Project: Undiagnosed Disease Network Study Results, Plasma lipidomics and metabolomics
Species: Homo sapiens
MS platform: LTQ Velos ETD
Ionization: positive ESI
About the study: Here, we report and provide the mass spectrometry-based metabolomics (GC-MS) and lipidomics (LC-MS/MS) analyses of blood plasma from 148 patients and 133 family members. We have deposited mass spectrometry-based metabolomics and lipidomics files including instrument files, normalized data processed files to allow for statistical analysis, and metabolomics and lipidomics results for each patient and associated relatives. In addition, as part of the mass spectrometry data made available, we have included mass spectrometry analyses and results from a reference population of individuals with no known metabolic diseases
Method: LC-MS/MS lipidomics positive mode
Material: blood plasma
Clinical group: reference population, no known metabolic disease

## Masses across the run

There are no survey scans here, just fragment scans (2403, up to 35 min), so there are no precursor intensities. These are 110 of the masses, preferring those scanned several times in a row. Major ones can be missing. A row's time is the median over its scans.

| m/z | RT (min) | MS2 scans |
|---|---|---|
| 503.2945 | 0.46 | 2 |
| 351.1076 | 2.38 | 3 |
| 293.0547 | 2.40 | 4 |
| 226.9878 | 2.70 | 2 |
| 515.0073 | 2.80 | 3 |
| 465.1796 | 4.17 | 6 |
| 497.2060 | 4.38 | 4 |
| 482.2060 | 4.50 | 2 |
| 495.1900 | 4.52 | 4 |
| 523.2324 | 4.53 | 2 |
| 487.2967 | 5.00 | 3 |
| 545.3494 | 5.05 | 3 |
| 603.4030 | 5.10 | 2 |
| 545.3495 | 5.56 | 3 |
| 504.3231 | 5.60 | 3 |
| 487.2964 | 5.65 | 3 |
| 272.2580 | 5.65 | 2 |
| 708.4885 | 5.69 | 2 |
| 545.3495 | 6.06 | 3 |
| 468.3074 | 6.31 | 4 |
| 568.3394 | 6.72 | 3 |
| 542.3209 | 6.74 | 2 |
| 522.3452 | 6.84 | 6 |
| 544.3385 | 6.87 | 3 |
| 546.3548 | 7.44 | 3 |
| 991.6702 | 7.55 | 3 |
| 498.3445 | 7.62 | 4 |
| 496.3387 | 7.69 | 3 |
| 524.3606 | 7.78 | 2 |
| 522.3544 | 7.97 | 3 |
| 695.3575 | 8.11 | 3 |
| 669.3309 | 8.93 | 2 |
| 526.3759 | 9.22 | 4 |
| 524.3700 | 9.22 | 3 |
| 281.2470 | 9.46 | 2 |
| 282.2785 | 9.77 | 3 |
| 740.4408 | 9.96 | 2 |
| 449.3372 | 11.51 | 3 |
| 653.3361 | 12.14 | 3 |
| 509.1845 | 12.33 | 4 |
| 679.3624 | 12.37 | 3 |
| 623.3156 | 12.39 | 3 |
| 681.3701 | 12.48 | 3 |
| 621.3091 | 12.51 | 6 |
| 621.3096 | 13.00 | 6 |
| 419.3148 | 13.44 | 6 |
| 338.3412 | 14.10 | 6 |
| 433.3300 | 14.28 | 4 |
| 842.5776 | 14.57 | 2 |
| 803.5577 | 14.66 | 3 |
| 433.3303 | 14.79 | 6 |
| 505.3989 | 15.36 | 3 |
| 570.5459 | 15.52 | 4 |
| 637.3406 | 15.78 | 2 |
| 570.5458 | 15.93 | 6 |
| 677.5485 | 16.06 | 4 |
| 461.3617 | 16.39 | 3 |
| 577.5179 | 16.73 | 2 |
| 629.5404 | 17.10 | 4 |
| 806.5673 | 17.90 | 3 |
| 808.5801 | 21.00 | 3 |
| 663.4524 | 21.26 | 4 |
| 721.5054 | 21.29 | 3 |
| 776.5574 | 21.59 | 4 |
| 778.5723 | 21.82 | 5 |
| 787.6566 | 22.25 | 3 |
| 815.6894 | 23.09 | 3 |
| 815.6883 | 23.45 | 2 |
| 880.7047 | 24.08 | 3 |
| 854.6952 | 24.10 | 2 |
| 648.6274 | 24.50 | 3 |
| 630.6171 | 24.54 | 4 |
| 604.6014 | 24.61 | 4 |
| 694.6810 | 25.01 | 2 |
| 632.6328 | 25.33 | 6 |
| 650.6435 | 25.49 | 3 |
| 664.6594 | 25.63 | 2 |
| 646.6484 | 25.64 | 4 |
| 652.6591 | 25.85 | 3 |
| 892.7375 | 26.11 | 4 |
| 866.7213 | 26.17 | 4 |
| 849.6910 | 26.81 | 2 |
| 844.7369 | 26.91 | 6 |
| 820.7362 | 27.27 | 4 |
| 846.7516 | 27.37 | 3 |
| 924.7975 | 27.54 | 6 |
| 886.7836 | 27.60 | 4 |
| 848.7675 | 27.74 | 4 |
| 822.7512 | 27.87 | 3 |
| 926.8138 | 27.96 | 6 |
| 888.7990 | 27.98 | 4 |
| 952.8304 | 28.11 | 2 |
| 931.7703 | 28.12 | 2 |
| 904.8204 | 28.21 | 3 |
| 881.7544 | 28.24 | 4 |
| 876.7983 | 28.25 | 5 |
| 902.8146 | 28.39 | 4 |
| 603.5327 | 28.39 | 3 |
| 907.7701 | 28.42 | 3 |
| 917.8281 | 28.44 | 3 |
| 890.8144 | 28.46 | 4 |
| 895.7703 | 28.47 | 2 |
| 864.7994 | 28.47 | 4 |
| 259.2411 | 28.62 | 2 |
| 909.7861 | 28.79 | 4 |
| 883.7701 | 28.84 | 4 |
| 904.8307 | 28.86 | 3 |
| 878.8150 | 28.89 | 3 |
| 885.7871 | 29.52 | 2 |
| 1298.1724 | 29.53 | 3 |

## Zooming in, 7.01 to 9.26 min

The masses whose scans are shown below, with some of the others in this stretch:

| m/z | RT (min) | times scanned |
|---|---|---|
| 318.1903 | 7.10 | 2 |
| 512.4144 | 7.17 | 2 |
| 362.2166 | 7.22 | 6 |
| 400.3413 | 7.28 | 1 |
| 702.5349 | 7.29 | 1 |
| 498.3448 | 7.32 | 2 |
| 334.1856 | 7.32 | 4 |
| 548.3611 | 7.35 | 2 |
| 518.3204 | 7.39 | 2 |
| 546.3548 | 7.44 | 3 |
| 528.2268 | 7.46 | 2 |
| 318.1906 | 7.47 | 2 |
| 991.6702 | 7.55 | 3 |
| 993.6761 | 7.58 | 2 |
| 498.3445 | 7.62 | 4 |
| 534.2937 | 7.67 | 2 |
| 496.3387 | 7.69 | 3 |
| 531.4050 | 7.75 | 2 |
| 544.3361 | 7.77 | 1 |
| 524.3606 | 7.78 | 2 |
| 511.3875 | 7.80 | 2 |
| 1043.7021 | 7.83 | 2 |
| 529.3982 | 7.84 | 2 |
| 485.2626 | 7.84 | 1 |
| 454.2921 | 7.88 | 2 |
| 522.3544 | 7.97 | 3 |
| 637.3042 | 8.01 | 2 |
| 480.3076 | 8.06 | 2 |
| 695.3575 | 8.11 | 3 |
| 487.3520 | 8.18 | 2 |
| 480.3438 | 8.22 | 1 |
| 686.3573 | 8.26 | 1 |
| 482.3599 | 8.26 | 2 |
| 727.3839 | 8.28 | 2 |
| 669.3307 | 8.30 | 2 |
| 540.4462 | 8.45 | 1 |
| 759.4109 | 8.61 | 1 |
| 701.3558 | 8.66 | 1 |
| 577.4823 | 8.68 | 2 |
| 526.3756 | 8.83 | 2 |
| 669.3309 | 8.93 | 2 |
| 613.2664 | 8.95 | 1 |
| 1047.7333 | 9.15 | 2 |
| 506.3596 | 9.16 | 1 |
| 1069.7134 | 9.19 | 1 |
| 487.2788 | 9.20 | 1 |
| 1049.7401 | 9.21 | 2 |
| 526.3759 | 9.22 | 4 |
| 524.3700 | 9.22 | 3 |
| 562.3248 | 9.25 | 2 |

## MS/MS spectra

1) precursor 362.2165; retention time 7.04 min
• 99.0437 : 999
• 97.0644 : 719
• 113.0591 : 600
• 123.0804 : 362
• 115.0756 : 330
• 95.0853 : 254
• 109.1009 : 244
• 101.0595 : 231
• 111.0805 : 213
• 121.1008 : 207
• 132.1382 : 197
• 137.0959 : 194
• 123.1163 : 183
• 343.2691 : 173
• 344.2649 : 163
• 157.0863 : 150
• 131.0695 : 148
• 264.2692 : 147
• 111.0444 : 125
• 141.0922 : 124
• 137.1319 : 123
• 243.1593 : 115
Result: C17H32NO7+; most likely C17H28O7 as [M+NH4]+. No structure assigned.
Assigned peaks:
- 243.1593: C13H23O4+
- 157.0863: C8H13O3+
- 137.1319: C10H17+
- 137.0959: C9H13O+
- 131.0695: C6H11O3+
- 123.1163: C9H15+
- 123.0804: C8H11O+
- 121.1008: C9H13+
- 115.0756: C6H11O2+
- 113.0591: C6H9O2+
- 111.0805: C7H11O+
- 111.0444: C6H7O2+
- 109.1009: C8H13+
- 101.0595: C5H9O2+
- 99.0437: C5H7O2+
- 97.0644: C6H9O+
- 95.0853: C7H11+

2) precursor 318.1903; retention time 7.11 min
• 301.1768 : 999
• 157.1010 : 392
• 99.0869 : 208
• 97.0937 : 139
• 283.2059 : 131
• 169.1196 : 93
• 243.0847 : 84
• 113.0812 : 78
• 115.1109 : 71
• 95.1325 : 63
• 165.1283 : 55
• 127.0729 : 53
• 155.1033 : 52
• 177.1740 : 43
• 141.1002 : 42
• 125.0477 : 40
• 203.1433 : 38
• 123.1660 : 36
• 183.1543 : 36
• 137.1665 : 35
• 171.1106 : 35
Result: Composition C15H28NO6+; not identified further. This scan alone may not settle the call. Some main peaks are unassigned, so the spectrum may be mixed.

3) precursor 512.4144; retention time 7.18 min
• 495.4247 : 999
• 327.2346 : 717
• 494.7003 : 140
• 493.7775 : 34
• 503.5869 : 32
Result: Composition C26H58NO8+; not identified further. This scan alone may not settle the call. Some main peaks are unassigned, so the spectrum may be mixed.

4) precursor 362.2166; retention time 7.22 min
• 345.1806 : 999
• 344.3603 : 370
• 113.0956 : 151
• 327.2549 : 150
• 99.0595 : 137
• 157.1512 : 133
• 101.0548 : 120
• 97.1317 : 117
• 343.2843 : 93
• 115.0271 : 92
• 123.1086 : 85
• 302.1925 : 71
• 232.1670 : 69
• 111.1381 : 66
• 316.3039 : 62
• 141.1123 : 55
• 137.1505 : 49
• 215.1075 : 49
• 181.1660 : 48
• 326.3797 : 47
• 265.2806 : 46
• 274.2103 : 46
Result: Composition C17H32NO7+; not identified further. This scan alone may not settle the call.

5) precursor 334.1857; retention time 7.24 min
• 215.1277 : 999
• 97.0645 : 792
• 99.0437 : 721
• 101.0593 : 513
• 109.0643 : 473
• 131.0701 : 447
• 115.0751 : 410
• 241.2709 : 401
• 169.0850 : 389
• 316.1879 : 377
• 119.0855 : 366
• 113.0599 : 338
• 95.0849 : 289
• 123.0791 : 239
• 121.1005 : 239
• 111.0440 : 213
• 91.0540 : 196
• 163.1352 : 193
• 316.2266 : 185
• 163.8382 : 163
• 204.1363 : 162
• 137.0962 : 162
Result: C15H28NO7+; most likely C15H24O7 as [M+NH4]+. No structure assigned. This scan alone may not settle the call.
Assigned peaks:
- 215.1277: C11H19O4+
- 169.0850: C9H13O3+
- 163.1352: C11H17N+•
- 137.0962: C9H13O+
- 131.0701: C6H11O3+
- 121.1005: C9H13+
- 119.0855: C9H11+
- 115.0751: C6H11O2+
- 113.0599: C6H9O2+
- 111.0440: C6H7O2+
- 109.0643: C7H9O+
- 101.0593: C5H9O2+
- 99.0437: C5H7O2+
- 97.0645: C6H9O+
- 95.0849: C7H11+
- 91.0540: C7H7+

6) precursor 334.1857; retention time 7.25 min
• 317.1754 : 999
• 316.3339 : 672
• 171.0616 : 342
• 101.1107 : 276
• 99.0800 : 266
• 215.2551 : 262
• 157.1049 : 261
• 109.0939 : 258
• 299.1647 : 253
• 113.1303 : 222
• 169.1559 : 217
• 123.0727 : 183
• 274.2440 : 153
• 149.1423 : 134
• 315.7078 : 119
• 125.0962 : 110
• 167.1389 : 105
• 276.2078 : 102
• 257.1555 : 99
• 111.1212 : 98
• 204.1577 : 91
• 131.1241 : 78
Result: Composition C15H28NO7+; not identified further. This scan alone may not settle the call.

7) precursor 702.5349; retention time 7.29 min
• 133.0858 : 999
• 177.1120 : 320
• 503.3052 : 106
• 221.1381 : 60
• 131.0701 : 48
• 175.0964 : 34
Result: C35H76NO12+; most likely C35H72O12 as [M+NH4]+. No structure assigned. Class: Organooxygen compounds.
Candidates for C35H72O12 [M+NH4]+, with the chance of each:
- 0.26 CCCCCCCCCCCCCOCCOCCOCCOCCOCCOCCOCCOCCOCCOCCOCCO
- 0.11 CC(C)CCCCCCCCCCOCCOCCOCCOCCOCCOCCOCCOCCOCCOCCOCCO
- 0.63 not listed
Assigned peaks:
- 503.3052: C22H47O12+
- 221.1381: C10H21O5+
- 177.1120: C8H17O4+
- 133.0858: C6H13O3+
- 131.0701: C6H11O3+

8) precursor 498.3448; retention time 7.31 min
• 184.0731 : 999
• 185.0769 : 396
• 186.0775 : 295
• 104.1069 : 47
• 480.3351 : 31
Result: Ion formula probably C24H51NO7P+. The selected precursor is its M+2 isotope peak.

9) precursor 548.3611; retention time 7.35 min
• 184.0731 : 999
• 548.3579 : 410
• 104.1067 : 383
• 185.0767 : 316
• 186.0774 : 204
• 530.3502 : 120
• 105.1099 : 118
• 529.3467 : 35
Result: Tentatively the lipid LPC 20:3 (C28H52NO7P, [M+H]+). The selected precursor is its M+2 isotope peak.

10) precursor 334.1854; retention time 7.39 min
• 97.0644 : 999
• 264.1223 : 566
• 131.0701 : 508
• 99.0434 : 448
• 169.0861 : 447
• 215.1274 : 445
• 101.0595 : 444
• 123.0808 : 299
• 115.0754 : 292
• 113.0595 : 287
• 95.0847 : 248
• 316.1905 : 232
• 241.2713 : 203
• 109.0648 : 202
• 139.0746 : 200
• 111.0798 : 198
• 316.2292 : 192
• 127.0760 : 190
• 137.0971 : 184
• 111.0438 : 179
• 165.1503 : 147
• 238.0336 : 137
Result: Composition C15H28NO7+; not identified further. This scan alone may not settle the call.
Assigned peaks:
- 264.1223: C14H18NO4+
- 215.1274: C11H19O4+
- 169.0861: C9H13O3+
- 139.0746: C8H11O2+
- 131.0701: C6H11O3+
- 127.0760: C7H11O2+
- 123.0808: C8H11O+
- 115.0754: C6H11O2+
- 113.0595: C6H9O2+
- 111.0798: C7H11O+
- 111.0438: C6H7O2+
- 109.0648: C7H9O+
- 101.0595: C5H9O2+
- 99.0434: C5H7O2+
- 97.0644: C6H9O+
- 95.0847: C7H11+

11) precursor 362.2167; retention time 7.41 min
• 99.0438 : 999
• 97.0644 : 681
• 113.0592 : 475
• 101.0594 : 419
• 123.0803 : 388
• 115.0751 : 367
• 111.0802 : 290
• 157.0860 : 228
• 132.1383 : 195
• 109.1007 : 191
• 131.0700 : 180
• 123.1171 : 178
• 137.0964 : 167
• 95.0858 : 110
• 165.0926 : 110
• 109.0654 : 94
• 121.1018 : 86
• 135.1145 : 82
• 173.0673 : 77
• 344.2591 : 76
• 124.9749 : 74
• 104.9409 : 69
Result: C17H32NO7+; most likely C17H28O7 as [M+NH4]+. No structure assigned.
Assigned peaks:
- 157.0860: C8H13O3+
- 137.0964: C9H13O+
- 131.0700: C6H11O3+
- 123.1171: C9H15+
- 123.0803: C8H11O+
- 121.1018: C9H13+
- 115.0751: C6H11O2+
- 113.0592: C6H9O2+
- 111.0802: C7H11O+
- 109.1007: C8H13+
- 109.0654: C7H9O+
- 101.0594: C5H9O2+
- 99.0438: C5H7O2+
- 97.0644: C6H9O+
- 95.0858: C7H11+

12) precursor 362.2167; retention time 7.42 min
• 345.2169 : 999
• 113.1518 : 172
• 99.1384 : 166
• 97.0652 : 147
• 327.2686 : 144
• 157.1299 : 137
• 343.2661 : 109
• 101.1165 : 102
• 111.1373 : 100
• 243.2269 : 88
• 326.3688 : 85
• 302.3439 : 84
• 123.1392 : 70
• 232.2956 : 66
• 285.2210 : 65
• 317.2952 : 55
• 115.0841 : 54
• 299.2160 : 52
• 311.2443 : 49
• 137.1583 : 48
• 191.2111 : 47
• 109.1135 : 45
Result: Composition C17H32NO7+; not identified further. This scan alone may not settle the call.

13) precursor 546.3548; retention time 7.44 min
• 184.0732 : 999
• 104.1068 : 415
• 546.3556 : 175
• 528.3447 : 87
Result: Likely the lipid LPC 20:3 (C28H52NO7P, [M+H]+).
Assigned peaks:
- 546.3556: precursor
- 528.3447: C28H51NO6P+ (H2O lost)
- 184.0732: C5H15NO4P+
- 104.1068: C5H14NO+

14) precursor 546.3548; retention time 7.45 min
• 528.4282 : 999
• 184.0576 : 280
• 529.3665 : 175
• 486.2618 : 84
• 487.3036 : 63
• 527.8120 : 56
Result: Composition C28H53NO7P+; not identified further. This scan alone may not settle the call. Some main peaks are unassigned, so the spectrum may be mixed.

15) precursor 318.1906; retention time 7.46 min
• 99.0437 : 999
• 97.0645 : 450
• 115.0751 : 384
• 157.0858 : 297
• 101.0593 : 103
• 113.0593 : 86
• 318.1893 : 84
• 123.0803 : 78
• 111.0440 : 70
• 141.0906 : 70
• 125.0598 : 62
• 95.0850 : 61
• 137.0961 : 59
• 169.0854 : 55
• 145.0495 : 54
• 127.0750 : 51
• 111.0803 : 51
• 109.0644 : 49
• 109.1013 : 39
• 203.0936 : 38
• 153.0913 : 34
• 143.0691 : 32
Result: C15H28NO6+; most likely C15H24O6 as [M+NH4]+. No structure assigned.
Candidates for C15H24O6 [M+NH4]+, with the chance of each:
- 0.11 CC=COC1C(C2COC(C)(C)O2)OC2OC(C)(C)OC21
- 0.89 not listed
Assigned peaks:
- 318.1893: precursor
- 169.0854: C9H13O3+
- 157.0858: C8H13O3+
- 145.0495: C6H9O4+
- 141.0906: C8H13O2+
- 137.0961: C9H13O+
- 127.0750: C7H11O2+
- 125.0598: C7H9O2+
- 123.0803: C8H11O+
- 115.0751: C6H11O2+
- 113.0593: C6H9O2+
- 111.0803: C7H11O+
- 111.0440: C6H7O2+
- 109.0644: C7H9O+
- 101.0593: C5H9O2+
- 99.0437: C5H7O2+
- 97.0645: C6H9O+
- 95.0850: C7H11+

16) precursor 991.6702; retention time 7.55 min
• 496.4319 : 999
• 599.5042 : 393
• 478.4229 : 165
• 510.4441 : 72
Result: Composition C48H101N2O14P2+; not identified further. This scan alone may not settle the call.
Assigned peaks:
- 599.5042: C31H73N2O4P2+
- 478.4229: C30H56NO3+

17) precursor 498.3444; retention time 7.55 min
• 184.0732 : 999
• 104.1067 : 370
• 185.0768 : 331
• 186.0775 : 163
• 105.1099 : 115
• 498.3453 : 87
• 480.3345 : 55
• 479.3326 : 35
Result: Ion formula probably C24H51NO7P+. The selected precursor is its M+2 isotope peak.

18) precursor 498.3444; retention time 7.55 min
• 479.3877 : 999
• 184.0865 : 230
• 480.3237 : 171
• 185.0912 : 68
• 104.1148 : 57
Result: Ion formula probably C24H51NO7P+. The selected precursor is its M+2 isotope peak.

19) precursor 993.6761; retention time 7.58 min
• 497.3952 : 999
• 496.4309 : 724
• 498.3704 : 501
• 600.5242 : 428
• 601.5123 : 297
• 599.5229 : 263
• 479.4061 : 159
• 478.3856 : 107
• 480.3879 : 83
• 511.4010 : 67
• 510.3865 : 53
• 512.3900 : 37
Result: Ion formula probably C48H101N2O14P2+. The selected precursor is its M+2 isotope peak.

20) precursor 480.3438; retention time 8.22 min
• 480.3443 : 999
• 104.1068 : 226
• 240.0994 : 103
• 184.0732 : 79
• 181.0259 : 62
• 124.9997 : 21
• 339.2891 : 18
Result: C24H51NO6P+; most likely C24H50NO6P as [M+H]+. No structure assigned. Class: Glycerophospholipids.
Assigned peaks:
- 480.3443: precursor
- 339.2891: C21H39O3+
- 240.0994: C8H19NO5P+
- 184.0732: C5H15NO4P+
- 181.0259: C5H10O5P+
- 124.9997: C2H6O4P+
- 104.1068: C5H14NO+

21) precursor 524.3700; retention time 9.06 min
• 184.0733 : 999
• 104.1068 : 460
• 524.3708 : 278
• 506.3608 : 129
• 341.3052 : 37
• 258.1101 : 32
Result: Fragments are those of a lysophosphatidylcholine. Mass fits LPC 18:0, C26H54NO7P, as [M+H]+.
Assigned peaks:
- 524.3708: precursor
- 506.3608: C26H53NO6P+ (H2O lost)
- 184.0733: C5H15NO4P+
- 104.1068: C5H14NO+

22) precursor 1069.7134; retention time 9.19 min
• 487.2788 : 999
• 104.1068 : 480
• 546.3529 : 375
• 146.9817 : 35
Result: Elutes with scan 21, and together they fit one molecule, C26H54NO7P, as [M+H]+ there and [2M+Na]+ here. The ion is then C52H108N2NaO14P2+.
Assigned peaks:
- 104.1068: C5H14NO+

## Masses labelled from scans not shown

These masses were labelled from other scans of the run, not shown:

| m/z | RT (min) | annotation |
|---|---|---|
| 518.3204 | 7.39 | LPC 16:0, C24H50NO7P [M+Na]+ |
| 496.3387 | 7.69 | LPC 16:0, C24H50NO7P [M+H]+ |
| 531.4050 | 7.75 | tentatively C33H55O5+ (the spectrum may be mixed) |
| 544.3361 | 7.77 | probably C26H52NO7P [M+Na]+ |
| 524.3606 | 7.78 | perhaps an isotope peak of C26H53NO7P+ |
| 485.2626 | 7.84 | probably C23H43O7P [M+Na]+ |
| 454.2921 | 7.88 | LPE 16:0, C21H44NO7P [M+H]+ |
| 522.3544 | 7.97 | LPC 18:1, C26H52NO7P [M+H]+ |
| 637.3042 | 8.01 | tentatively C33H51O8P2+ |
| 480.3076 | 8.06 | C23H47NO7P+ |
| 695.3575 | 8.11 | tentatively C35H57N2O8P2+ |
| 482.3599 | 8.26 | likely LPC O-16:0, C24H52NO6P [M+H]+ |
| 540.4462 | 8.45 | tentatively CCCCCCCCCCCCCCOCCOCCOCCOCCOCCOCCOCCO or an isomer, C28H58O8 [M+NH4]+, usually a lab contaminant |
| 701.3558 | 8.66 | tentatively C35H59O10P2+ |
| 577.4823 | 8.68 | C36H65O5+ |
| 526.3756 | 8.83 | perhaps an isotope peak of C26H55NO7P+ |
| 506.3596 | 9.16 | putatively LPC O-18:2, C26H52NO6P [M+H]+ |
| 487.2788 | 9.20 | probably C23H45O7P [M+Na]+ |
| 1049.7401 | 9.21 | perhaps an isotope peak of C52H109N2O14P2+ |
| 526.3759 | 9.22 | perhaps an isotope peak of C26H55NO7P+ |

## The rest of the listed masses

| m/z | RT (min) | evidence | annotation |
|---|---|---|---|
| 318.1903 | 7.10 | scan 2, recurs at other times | probably C15H28NO6+ (the spectrum may be mixed) (perhaps background, or a peak's tail) |
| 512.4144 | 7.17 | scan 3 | probably C26H58NO8+ (the spectrum may be mixed) |
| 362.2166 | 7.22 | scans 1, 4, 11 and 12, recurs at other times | probably C17H28O7 [M+NH4]+ (perhaps background, or a peak's tail) |
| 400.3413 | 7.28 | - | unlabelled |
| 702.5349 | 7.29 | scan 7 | probably C35H72O12 [M+NH4]+ |
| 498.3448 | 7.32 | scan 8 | perhaps an isotope peak of C24H51NO7P+ |
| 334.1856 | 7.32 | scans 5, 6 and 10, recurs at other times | probably C15H24O7 [M+NH4]+ (perhaps background, or a peak's tail) |
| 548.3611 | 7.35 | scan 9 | perhaps an isotope peak of C28H53NO7P+ |
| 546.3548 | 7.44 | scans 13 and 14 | likely LPC 20:3, C28H52NO7P [M+H]+ |
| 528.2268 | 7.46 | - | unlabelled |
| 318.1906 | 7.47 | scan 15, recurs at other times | probably C15H24O6 [M+NH4]+ (perhaps background, or a peak's tail) |
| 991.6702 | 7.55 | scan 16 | probably C48H101N2O14P2+ |
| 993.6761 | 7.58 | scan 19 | perhaps an isotope peak of C48H101N2O14P2+ |
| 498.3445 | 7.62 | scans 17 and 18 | perhaps an isotope peak of C24H51NO7P+ |
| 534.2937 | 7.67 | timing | probably [M+K]+ of the molecule that gives 496.3387 (LPC 16:0) |
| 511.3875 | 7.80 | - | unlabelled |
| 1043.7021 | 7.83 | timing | probably [2M+H]+ of the molecule that gives 544.3361 (C26H52NO7P) |
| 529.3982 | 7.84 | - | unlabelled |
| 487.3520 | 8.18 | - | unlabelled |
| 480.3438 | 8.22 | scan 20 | probably C24H50NO6P [M+H]+ |
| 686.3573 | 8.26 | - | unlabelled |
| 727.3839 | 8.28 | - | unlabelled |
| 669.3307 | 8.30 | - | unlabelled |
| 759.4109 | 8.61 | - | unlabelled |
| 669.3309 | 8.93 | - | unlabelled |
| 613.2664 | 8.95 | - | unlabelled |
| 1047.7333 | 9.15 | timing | probably [2M+H]+ of the molecule that gives 524.3700 (LPC 18:0) |
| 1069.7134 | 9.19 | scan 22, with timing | probably [2M+Na]+ of the molecule that gives 524.3700 (LPC 18:0) |
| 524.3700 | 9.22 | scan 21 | LPC 18:0, C26H54NO7P [M+H]+ |
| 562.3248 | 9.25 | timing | probably [M+K]+ of the molecule that gives 524.3700 (LPC 18:0) |

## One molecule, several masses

- At 7.69 min, 2 masses probably come from one molecule, LPC 16:0 (C24H50NO7P): 496.3387 [M+H]+ and 534.2937 [M+K]+.
- At 7.77 min, 2 masses probably come from one molecule, C26H52NO7P: 544.3361 [M+Na]+ and 1043.7021 [2M+H]+.
- At 9.22 min, 4 masses probably come from one molecule, LPC 18:0 (C26H54NO7P): 524.3700 [M+H]+, 562.3248 [M+K]+, 1047.7333 [2M+H]+ and 1069.7134 [2M+Na]+.